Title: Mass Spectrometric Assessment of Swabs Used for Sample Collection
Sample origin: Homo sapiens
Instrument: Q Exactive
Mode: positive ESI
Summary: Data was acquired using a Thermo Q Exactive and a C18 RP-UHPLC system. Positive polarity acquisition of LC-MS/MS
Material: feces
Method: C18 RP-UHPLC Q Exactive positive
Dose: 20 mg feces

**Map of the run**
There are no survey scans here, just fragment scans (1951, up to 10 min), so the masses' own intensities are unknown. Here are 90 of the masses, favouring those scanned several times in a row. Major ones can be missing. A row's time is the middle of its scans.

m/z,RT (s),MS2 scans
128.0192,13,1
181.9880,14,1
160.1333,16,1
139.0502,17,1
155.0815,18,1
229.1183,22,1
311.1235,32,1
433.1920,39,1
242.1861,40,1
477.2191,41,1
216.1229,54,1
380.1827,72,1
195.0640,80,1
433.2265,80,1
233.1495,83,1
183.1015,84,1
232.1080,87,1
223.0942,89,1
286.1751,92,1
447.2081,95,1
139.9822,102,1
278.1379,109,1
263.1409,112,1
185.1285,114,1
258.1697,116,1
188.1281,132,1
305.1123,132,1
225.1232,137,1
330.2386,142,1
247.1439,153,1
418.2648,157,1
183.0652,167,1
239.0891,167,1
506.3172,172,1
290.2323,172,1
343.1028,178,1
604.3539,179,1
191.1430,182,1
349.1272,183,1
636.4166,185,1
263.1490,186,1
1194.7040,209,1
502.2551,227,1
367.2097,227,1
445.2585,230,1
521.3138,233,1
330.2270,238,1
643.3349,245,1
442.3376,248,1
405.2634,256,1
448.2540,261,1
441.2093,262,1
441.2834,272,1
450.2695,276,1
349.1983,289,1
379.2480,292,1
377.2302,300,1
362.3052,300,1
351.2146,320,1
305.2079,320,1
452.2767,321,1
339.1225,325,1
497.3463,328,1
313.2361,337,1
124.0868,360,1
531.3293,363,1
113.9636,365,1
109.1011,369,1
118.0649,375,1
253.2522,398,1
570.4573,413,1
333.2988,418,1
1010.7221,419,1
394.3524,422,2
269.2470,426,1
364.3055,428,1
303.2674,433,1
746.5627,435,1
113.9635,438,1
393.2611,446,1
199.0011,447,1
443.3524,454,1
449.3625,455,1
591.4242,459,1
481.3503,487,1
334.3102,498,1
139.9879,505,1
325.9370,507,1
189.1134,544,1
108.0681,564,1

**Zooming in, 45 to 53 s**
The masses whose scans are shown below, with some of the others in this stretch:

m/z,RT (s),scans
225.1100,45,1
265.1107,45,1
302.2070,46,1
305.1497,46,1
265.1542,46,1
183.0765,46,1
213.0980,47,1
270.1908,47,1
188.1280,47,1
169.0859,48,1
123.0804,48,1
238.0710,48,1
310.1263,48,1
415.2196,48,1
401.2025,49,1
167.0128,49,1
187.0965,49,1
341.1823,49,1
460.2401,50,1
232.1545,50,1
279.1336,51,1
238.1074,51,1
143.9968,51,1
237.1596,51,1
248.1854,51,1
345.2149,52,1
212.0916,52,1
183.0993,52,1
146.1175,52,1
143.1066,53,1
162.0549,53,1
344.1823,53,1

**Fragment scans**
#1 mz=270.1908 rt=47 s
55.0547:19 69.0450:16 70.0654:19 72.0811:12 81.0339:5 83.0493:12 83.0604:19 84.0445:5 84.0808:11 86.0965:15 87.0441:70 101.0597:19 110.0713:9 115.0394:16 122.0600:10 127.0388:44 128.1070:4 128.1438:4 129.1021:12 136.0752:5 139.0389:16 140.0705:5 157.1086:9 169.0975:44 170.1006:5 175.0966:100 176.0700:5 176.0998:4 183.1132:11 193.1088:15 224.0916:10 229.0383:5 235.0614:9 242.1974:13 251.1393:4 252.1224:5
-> By mass alone: 83.0604 C4H7N2+, 81.0339 C5H5O+, 72.0811 C4H10N+, 70.0654 C4H8N+, 69.0450 C3H5N2+, 55.0547 C4H7+. Commonly read as 70.0654 (proline immonium), though other structures fit.

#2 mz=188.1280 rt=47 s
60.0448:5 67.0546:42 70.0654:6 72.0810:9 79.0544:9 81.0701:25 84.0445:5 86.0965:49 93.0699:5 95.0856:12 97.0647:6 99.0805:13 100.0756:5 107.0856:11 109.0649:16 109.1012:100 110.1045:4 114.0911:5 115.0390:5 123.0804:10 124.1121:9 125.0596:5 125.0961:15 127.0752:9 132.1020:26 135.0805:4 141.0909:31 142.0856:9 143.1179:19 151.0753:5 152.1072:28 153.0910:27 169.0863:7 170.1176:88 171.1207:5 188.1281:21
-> Ion formula probably C9H18NO3+. Confidence 0.81.
Annotated peaks: 60.0448 C2H6NO+; 67.0546 C5H7+; 70.0654 C4H8N+; 72.0810 C4H10N+; 79.0544 C6H7+; 81.0701 C6H9+; 84.0445 C4H6NO+; 86.0965 C5H12N+; 93.0699 C7H9+; 95.0856 C7H11+ (C2H7NO3 lost); 97.0647 C6H9O+ (C3H9NO2 lost); 99.0805 C6H11O+ (C3H7NO2 lost); 100.0756 C5H10NO+ (C4H8O2 lost); 107.0856 C8H11+; 109.0649 C7H9O+; 109.1012 C8H13+ (CH5NO3 lost); 114.0911 C6H12NO+ (C3H6O2 lost); 115.0390 C5H7O3+ (C4H11N lost); 123.0804 C8H11O+; 124.1121 C8H14N+ (CH2O2 + H2O lost); 125.0596 C7H9O2+; 125.0961 C8H13O+ (CH5NO2 lost); 127.0752 C7H11O2+ (C2H7NO lost); 132.1020 C6H14NO2+ (C3H4O lost); 135.0805 C9H11O+ (2 H2O + NH3 lost); 141.0909 C8H13O2+ (CH5NO lost); 142.0856 C7H12NO2+ (C2H6O lost); 152.1072 C9H14NO+ (2 H2O lost); 153.0910 C9H13O2+ (H2O + NH3 lost); 170.1176 C9H16NO2+ (H2O lost); 188.1281 C9H18NO3+ precursor

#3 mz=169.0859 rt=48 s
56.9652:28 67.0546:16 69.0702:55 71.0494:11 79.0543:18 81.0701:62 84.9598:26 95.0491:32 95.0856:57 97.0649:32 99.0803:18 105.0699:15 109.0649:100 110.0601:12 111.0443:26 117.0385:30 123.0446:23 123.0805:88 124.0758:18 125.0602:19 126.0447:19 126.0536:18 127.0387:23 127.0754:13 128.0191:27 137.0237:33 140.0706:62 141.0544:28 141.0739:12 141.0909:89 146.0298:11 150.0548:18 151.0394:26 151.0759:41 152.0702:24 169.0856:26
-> C9H13O3+; most likely C9H12O3 as [M+H]+. No structure assigned. Confidence 0.75.
Annotated peaks: 67.0546 C5H7+; 69.0702 C5H9+; 71.0494 C4H7O+ (C5H6O2 lost); 79.0543 C6H7+ (C3H6O3 lost); 81.0701 C6H9+ (C3H4O3 lost); 95.0491 C6H7O+ (C3H6O2 lost); 95.0856 C7H11+ (C2H2O3 lost); 97.0649 C6H9O+ (C3H4O2 lost); 99.0803 C6H11O+ (C3H2O2 lost); 105.0699 C8H9+ (CH2O2 + H2O lost); 109.0649 C7H9O+ (C2H4O2 lost); 111.0443 C6H7O2+ (C3H6O lost); 123.0446 C7H7O2+ (C2H6O lost); 123.0805 C8H11O+ (CH2O2 lost); 125.0602 C7H9O2+ (C2H4O lost); 127.0387 C6H7O3+ (C3H6 lost); 127.0754 C7H11O2+ (C2H2O lost); 141.0544 C7H9O3+ (C2H4 lost); 141.0909 C8H13O2+ (CO lost); 151.0759 C9H11O2+ (H2O lost); 169.0856 C9H13O3+ precursor

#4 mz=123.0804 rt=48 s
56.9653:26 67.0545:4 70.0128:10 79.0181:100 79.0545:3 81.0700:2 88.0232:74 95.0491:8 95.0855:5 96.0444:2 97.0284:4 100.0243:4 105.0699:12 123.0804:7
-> C8H11O+; most likely C8H10O as [M+H]+. No structure assigned. Confidence 0.98.
Annotated peaks: 79.0181 C5H3O+ (C3H8 lost); 95.0491 C6H7O+ (C2H4 lost); 95.0855 C7H11+ (CO lost); 105.0699 C8H9+ (H2O lost); 123.0804 C8H11O+ precursor

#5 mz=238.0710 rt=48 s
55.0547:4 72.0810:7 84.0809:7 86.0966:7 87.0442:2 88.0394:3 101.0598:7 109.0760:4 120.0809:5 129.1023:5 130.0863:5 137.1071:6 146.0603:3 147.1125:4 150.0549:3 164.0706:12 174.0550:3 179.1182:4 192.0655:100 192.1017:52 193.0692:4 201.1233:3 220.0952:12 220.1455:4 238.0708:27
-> C11H12NO5+; most likely C11H11NO5 as [M+H]+. No structure assigned. Confidence 0.96.
Annotated peaks: 101.0598 C5H9O2+; 120.0809 C8H10N+; 164.0706 C9H10NO2+ (C2H2O3 lost); 192.0655 C10H10NO3+ (CH2O2 lost); 238.0708 C11H12NO5+ precursor

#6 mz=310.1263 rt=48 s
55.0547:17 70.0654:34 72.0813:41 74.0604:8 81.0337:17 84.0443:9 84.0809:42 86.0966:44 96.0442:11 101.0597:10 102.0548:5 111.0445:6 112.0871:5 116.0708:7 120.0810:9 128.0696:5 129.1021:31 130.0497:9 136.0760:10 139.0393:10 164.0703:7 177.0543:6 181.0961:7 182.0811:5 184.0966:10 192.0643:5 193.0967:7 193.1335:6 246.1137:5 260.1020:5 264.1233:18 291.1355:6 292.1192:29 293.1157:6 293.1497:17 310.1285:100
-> Formula candidates: C13H21NNaO6+, score 0.21. By mass alone: 139.0393 C7H7O3+, 136.0760 C8H10NO+, 130.0497 C5H8NO3+, 120.0810 C8H10N+, 116.0708 C5H10NO2+, 111.0445 C6H7O2+, 102.0548 C4H8NO2+, 86.0966 C5H12N+, 84.0809 C5H10N+, 84.0443 C4H6NO+, 81.0337 C5H5O+, 74.0604 C3H8NO+, 72.0813 C4H10N+, 70.0654 C4H8N+, 55.0547 C4H7+. Commonly read as 136.0760 (tyrosine immonium), 120.0810 (phenylalanine immonium), 86.0966 (leucine or isoleucine immonium), though other structures fit.

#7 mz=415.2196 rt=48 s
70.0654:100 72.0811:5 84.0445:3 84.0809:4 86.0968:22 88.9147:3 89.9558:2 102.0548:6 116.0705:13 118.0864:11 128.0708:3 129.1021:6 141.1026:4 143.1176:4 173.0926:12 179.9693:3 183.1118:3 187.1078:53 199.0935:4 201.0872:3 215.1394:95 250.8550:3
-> C18H31N4O7+; most likely C18H30N4O7 as [M+H]+. No structure assigned. Confidence 0.93.
Annotated peaks: 70.0654 C4H8N+; 72.0811 C4H10N+; 86.0968 C5H12N+; 102.0548 C4H8NO2+; 116.0705 C5H10NO2+; 118.0864 C5H12NO2+; 129.1021 C6H13N2O+; 173.0926 C7H13N2O3+; 187.1078 C8H15N2O3+; 199.0935 C5H15N2O6+; 215.1394 C10H19N2O3+

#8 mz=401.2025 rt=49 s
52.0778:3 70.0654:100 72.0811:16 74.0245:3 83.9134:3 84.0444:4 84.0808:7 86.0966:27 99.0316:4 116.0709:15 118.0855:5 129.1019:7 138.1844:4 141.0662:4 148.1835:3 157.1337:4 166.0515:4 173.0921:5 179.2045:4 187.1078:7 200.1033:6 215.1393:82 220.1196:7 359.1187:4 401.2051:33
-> C17H29N4O7+; most likely C17H28N4O7 as [M+H]+. No structure assigned. Confidence 0.94. Class: Polypeptides.
Annotated peaks: 70.0654 C4H8N+; 72.0811 C4H10N+; 84.0444 C4H6NO+; 84.0808 C5H10N+; 86.0966 C5H12N+; 116.0709 C5H10NO2+; 118.0855 C5H12NO2+; 129.1019 C6H13N2O+; 141.0662 C6H9N2O2+; 157.1337 C8H17N2O+; 173.0921 C7H13N2O3+; 187.1078 C8H15N2O3+; 200.1033 C8H14N3O3+; 215.1393 C10H19N2O3+; 401.2051 C17H29N4O7+ precursor
Candidates for C17H28N4O7 [M+H]+, with the chance of each: 13% CC(C)C(NC(=O)C1CCCN1C(=O)C(CCC(=O)O)NC(=O)CN)C(=O)O (in silico); 87% something else

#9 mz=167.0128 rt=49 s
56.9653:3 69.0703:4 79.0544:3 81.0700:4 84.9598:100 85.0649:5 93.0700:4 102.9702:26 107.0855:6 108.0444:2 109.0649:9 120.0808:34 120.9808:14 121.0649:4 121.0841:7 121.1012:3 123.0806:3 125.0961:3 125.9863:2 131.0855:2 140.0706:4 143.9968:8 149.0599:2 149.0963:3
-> Reads as inorganic or metal-containing ion. This scan alone may not settle the call. Confidence 0.78.

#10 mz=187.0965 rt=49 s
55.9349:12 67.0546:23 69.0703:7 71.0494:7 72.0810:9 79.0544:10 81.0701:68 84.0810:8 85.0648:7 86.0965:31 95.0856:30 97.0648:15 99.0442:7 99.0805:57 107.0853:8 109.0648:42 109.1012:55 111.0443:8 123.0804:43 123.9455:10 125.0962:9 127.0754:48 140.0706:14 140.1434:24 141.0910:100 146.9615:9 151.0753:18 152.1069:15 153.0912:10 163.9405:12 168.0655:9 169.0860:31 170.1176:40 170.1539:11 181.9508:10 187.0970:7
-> Losses from the precursor: H2O to 169.0860, CH2O2 to 141.0910, C2H4O2 to 127.0754, CH2O2 + H2O to 123.0804. By mass alone: 111.0443 C6H7O2+, 109.1012 C8H13+, 107.0853 C8H11+, 99.0442 C5H7O2+, 95.0856 C7H11+, 84.0810 C5H10N+, 81.0701 C6H9+, 79.0544 C6H7+, 71.0494 C4H7O+, 69.0703 C5H9+, 67.0546 C5H7+.

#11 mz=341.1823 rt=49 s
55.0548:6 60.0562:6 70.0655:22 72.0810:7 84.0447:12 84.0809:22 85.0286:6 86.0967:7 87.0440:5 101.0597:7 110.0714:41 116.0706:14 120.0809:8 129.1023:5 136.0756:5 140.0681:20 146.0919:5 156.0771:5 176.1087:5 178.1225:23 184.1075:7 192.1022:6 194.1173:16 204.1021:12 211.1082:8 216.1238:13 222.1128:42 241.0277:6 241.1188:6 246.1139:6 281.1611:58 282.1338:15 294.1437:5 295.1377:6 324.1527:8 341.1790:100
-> Formula candidates: C15H25N4O5+, score 0.83. If right, neutral C15H24N4O5, [M+H]+. Assuming C15H25N4O5+: assigned ions: 294.1437 C14H20N3O4+, 282.1338 C14H20NO5+, 281.1611 C13H21N4O3+, 246.1139 C14H16NO3+, 241.1188 C11H17N2O4+, 222.1128 C12H16NO3+, 216.1238 C10H18NO4+, 211.1082 C10H15N2O3+, 204.1021 C12H14NO2+, 194.1173 C11H16NO2+, 192.1022 C11H14NO2+, 184.1075 C8H14N3O2+, 178.1225 C11H16NO+, 156.0771 C6H10N3O2+, 146.0919 C5H12N3O2+, 136.0756 C8H10NO+, 129.1023 C6H13N2O+, 120.0809 C8H10N+, 116.0706 C5H10NO2+, 110.0714 C5H8N3+, 101.0597 C5H9O2+, 87.0440 C4H7O2+, 86.0967 C5H12N+, 85.0286 C4H5O2+, 84.0809 C5H10N+, 84.0447 C4H6NO+, 72.0810 C4H10N+, 70.0655 C4H8N+, 55.0548 C4H7+. Losses from the precursor: C2H4O2 to 281.1611.

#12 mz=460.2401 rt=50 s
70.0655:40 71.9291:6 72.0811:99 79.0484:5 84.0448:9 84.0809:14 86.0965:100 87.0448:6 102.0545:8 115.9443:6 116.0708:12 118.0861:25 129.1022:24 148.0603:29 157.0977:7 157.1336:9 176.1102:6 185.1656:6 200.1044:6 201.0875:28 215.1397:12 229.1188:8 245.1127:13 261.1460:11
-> C19H34N5O8+; most likely C19H33N5O8 as [M+H]+. No structure assigned. Confidence 0.75.
Annotated peaks: 70.0655 C4H8N+; 72.0811 C4H10N+; 84.0448 C4H6NO+; 84.0809 C5H10N+; 86.0965 C5H12N+; 87.0448 C4H7O2+; 102.0545 C4H8NO2+; 116.0708 C5H10NO2+; 118.0861 C5H12NO2+; 129.1022 C6H13N2O+; 148.0603 C5H10NO4+; 157.0977 C7H13N2O2+; 157.1336 C8H17N2O+; 185.1656 C10H21N2O+; 201.0875 C8H13N2O4+; 215.1397 C10H19N2O3+; 229.1188 C10H17N2O4+; 245.1127 C10H17N2O5+; 261.1460 C11H21N2O5+

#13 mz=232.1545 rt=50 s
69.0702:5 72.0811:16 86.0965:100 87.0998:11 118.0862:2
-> Ion formula C11H22NO4+; adduct and structure open. Confidence 1.00. Class: Carboxylic acids and derivatives.
Annotated peaks: 69.0702 C5H9+; 72.0811 C4H10N+; 86.0965 C5H12N+

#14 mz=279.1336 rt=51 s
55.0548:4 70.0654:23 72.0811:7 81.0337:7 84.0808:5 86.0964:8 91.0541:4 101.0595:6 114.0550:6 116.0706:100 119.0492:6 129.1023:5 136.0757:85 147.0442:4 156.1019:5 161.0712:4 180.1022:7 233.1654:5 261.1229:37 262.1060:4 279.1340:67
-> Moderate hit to tyrosyl-proline, c1cc(O)ccc1CC(N)C(=O)N1CCCC1C(=O)O; C14H18N2O4 as [M+H]+. The formula is firmer than the structure. (Carboxylic acids and derivatives).
Annotated peaks: 70.0654 C4H8N+; 72.0811 C4H10N+; 84.0808 C5H10N+; 86.0964 C5H12N+; 91.0541 C7H7+; 114.0550 C5H8NO2+; 116.0706 C5H10NO2+; 119.0492 C8H7O+; 136.0757 C8H10NO+; 147.0442 C9H7O2+; 262.1060 C14H16NO4+ (NH3 lost); 279.1340 C14H19N2O4+ precursor

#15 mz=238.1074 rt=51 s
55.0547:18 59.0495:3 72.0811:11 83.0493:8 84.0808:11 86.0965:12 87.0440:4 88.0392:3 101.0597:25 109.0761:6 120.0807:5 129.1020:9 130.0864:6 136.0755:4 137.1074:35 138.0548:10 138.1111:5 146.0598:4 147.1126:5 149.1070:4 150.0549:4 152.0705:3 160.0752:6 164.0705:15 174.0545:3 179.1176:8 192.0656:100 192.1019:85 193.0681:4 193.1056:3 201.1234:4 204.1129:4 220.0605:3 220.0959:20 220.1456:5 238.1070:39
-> C12H16NO4+; most likely C12H15NO4 as [M+H]+. No structure assigned. Confidence 0.90.
Annotated peaks: 55.0547 C4H7+; 72.0811 C4H10N+; 83.0493 C5H7O+; 84.0808 C5H10N+; 86.0965 C5H12N+; 87.0440 C4H7O2+; 101.0597 C5H9O2+; 120.0807 C8H10N+; 130.0864 C6H12NO2+; 138.0548 C7H8NO2+; 146.0598 C9H8NO+ (C3H8O3 lost); 160.0752 C10H10NO+ (C2H6O3 lost); 164.0705 C9H10NO2+ (C3H6O2 lost); 192.0656 C10H10NO3+ (C2H6O lost); 192.1019 C11H14NO2+ (CH2O2 lost); 220.0959 C12H14NO3+ (H2O lost); 238.1070 C12H16NO4+ precursor

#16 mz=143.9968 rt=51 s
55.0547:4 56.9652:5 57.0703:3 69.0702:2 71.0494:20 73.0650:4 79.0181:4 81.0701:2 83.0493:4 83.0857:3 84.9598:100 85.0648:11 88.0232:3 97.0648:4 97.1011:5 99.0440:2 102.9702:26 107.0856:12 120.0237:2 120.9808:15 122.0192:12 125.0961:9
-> Reads as calcium adduct ion (CaC3H6NO3+). Confidence 0.54.

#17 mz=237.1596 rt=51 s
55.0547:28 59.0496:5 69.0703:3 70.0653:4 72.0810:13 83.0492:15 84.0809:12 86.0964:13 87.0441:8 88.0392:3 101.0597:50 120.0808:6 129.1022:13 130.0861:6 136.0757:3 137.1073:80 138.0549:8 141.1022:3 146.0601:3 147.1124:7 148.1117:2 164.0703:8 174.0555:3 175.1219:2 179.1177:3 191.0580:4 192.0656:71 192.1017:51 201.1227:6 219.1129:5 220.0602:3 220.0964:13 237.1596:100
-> Ion formula probably C13H21N2O2+. Confidence 0.75.
Annotated peaks: 55.0547 C4H7+; 59.0496 C3H7O+; 70.0653 C4H8N+; 72.0810 C4H10N+; 83.0492 C5H7O+; 84.0809 C5H10N+; 86.0964 C5H12N+; 87.0441 C4H7O2+; 101.0597 C5H9O2+; 120.0808 C8H10N+; 129.1022 C6H13N2O+; 130.0861 C6H12NO2+; 136.0757 C8H10NO+; 137.1073 C8H13N2+; 138.0549 C7H8NO2+ (C6H13N lost); 147.1124 C6H15N2O2+ (C7H6 lost); 164.0703 C9H10NO2+ (C4H11N lost); 179.1177 C10H15N2O+ (C3H6O lost); 192.1017 C11H14NO2+ (C2H7N lost); 237.1596 C13H21N2O2+ precursor

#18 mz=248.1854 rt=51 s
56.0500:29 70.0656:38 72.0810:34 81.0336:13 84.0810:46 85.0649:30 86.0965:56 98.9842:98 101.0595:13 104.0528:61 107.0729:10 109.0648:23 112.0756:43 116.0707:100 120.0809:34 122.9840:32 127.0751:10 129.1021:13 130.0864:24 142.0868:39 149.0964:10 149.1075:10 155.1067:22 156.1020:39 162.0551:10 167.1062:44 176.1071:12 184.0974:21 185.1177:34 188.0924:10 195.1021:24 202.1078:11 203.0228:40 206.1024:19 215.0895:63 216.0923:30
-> C12H26NO4+; most likely C12H25NO4 as [M+H]+. No structure assigned. Confidence 0.79.
Annotated peaks: 56.0500 C3H6N+; 70.0656 C4H8N+; 72.0810 C4H10N+; 81.0336 C5H5O+; 84.0810 C5H10N+; 85.0649 C5H9O+; 86.0965 C5H12N+; 101.0595 C5H9O2+; 109.0648 C7H9O+; 112.0756 C6H10NO+; 116.0707 C5H10NO2+; 120.0809 C8H10N+; 127.0751 C7H11O2+; 130.0864 C6H12NO2+; 149.0964 C10H13O+; 155.1067 C9H15O2+; 167.1062 C10H15O2+; 185.1177 C10H17O3+

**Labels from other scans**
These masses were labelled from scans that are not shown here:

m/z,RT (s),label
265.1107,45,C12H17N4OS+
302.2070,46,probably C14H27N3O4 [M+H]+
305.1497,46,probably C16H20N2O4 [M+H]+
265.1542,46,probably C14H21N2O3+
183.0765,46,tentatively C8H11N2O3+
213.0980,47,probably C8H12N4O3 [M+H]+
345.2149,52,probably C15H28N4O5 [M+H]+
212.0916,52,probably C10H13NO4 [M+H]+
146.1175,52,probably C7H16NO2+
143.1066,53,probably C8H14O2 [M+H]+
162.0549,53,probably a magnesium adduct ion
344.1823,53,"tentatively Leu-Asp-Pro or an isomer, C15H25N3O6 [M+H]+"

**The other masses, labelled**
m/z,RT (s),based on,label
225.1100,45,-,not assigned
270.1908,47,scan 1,not assigned
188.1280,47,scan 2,tentatively C9H18NO3+
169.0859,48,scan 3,probably C9H12O3 [M+H]+
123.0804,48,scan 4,probably C8H10O [M+H]+
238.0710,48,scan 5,probably C11H11NO5 [M+H]+
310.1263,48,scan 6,not assigned
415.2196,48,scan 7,probably C18H30N4O7 [M+H]+
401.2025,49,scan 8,probably C17H28N4O7 [M+H]+
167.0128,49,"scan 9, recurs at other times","probably an inorganic or metal-containing ion (perhaps background, or a peak's tail)"
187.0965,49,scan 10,not assigned
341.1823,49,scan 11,not assigned
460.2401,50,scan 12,probably C19H33N5O8 [M+H]+
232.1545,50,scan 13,C11H22NO4+
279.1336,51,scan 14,"tentatively tyrosyl-proline or an isomer, C14H18N2O4 [M+H]+"
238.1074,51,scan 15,probably C12H15NO4 [M+H]+
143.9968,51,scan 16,probably a calcium adduct ion
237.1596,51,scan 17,tentatively C13H21N2O2+
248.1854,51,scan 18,probably C12H25NO4 [M+H]+
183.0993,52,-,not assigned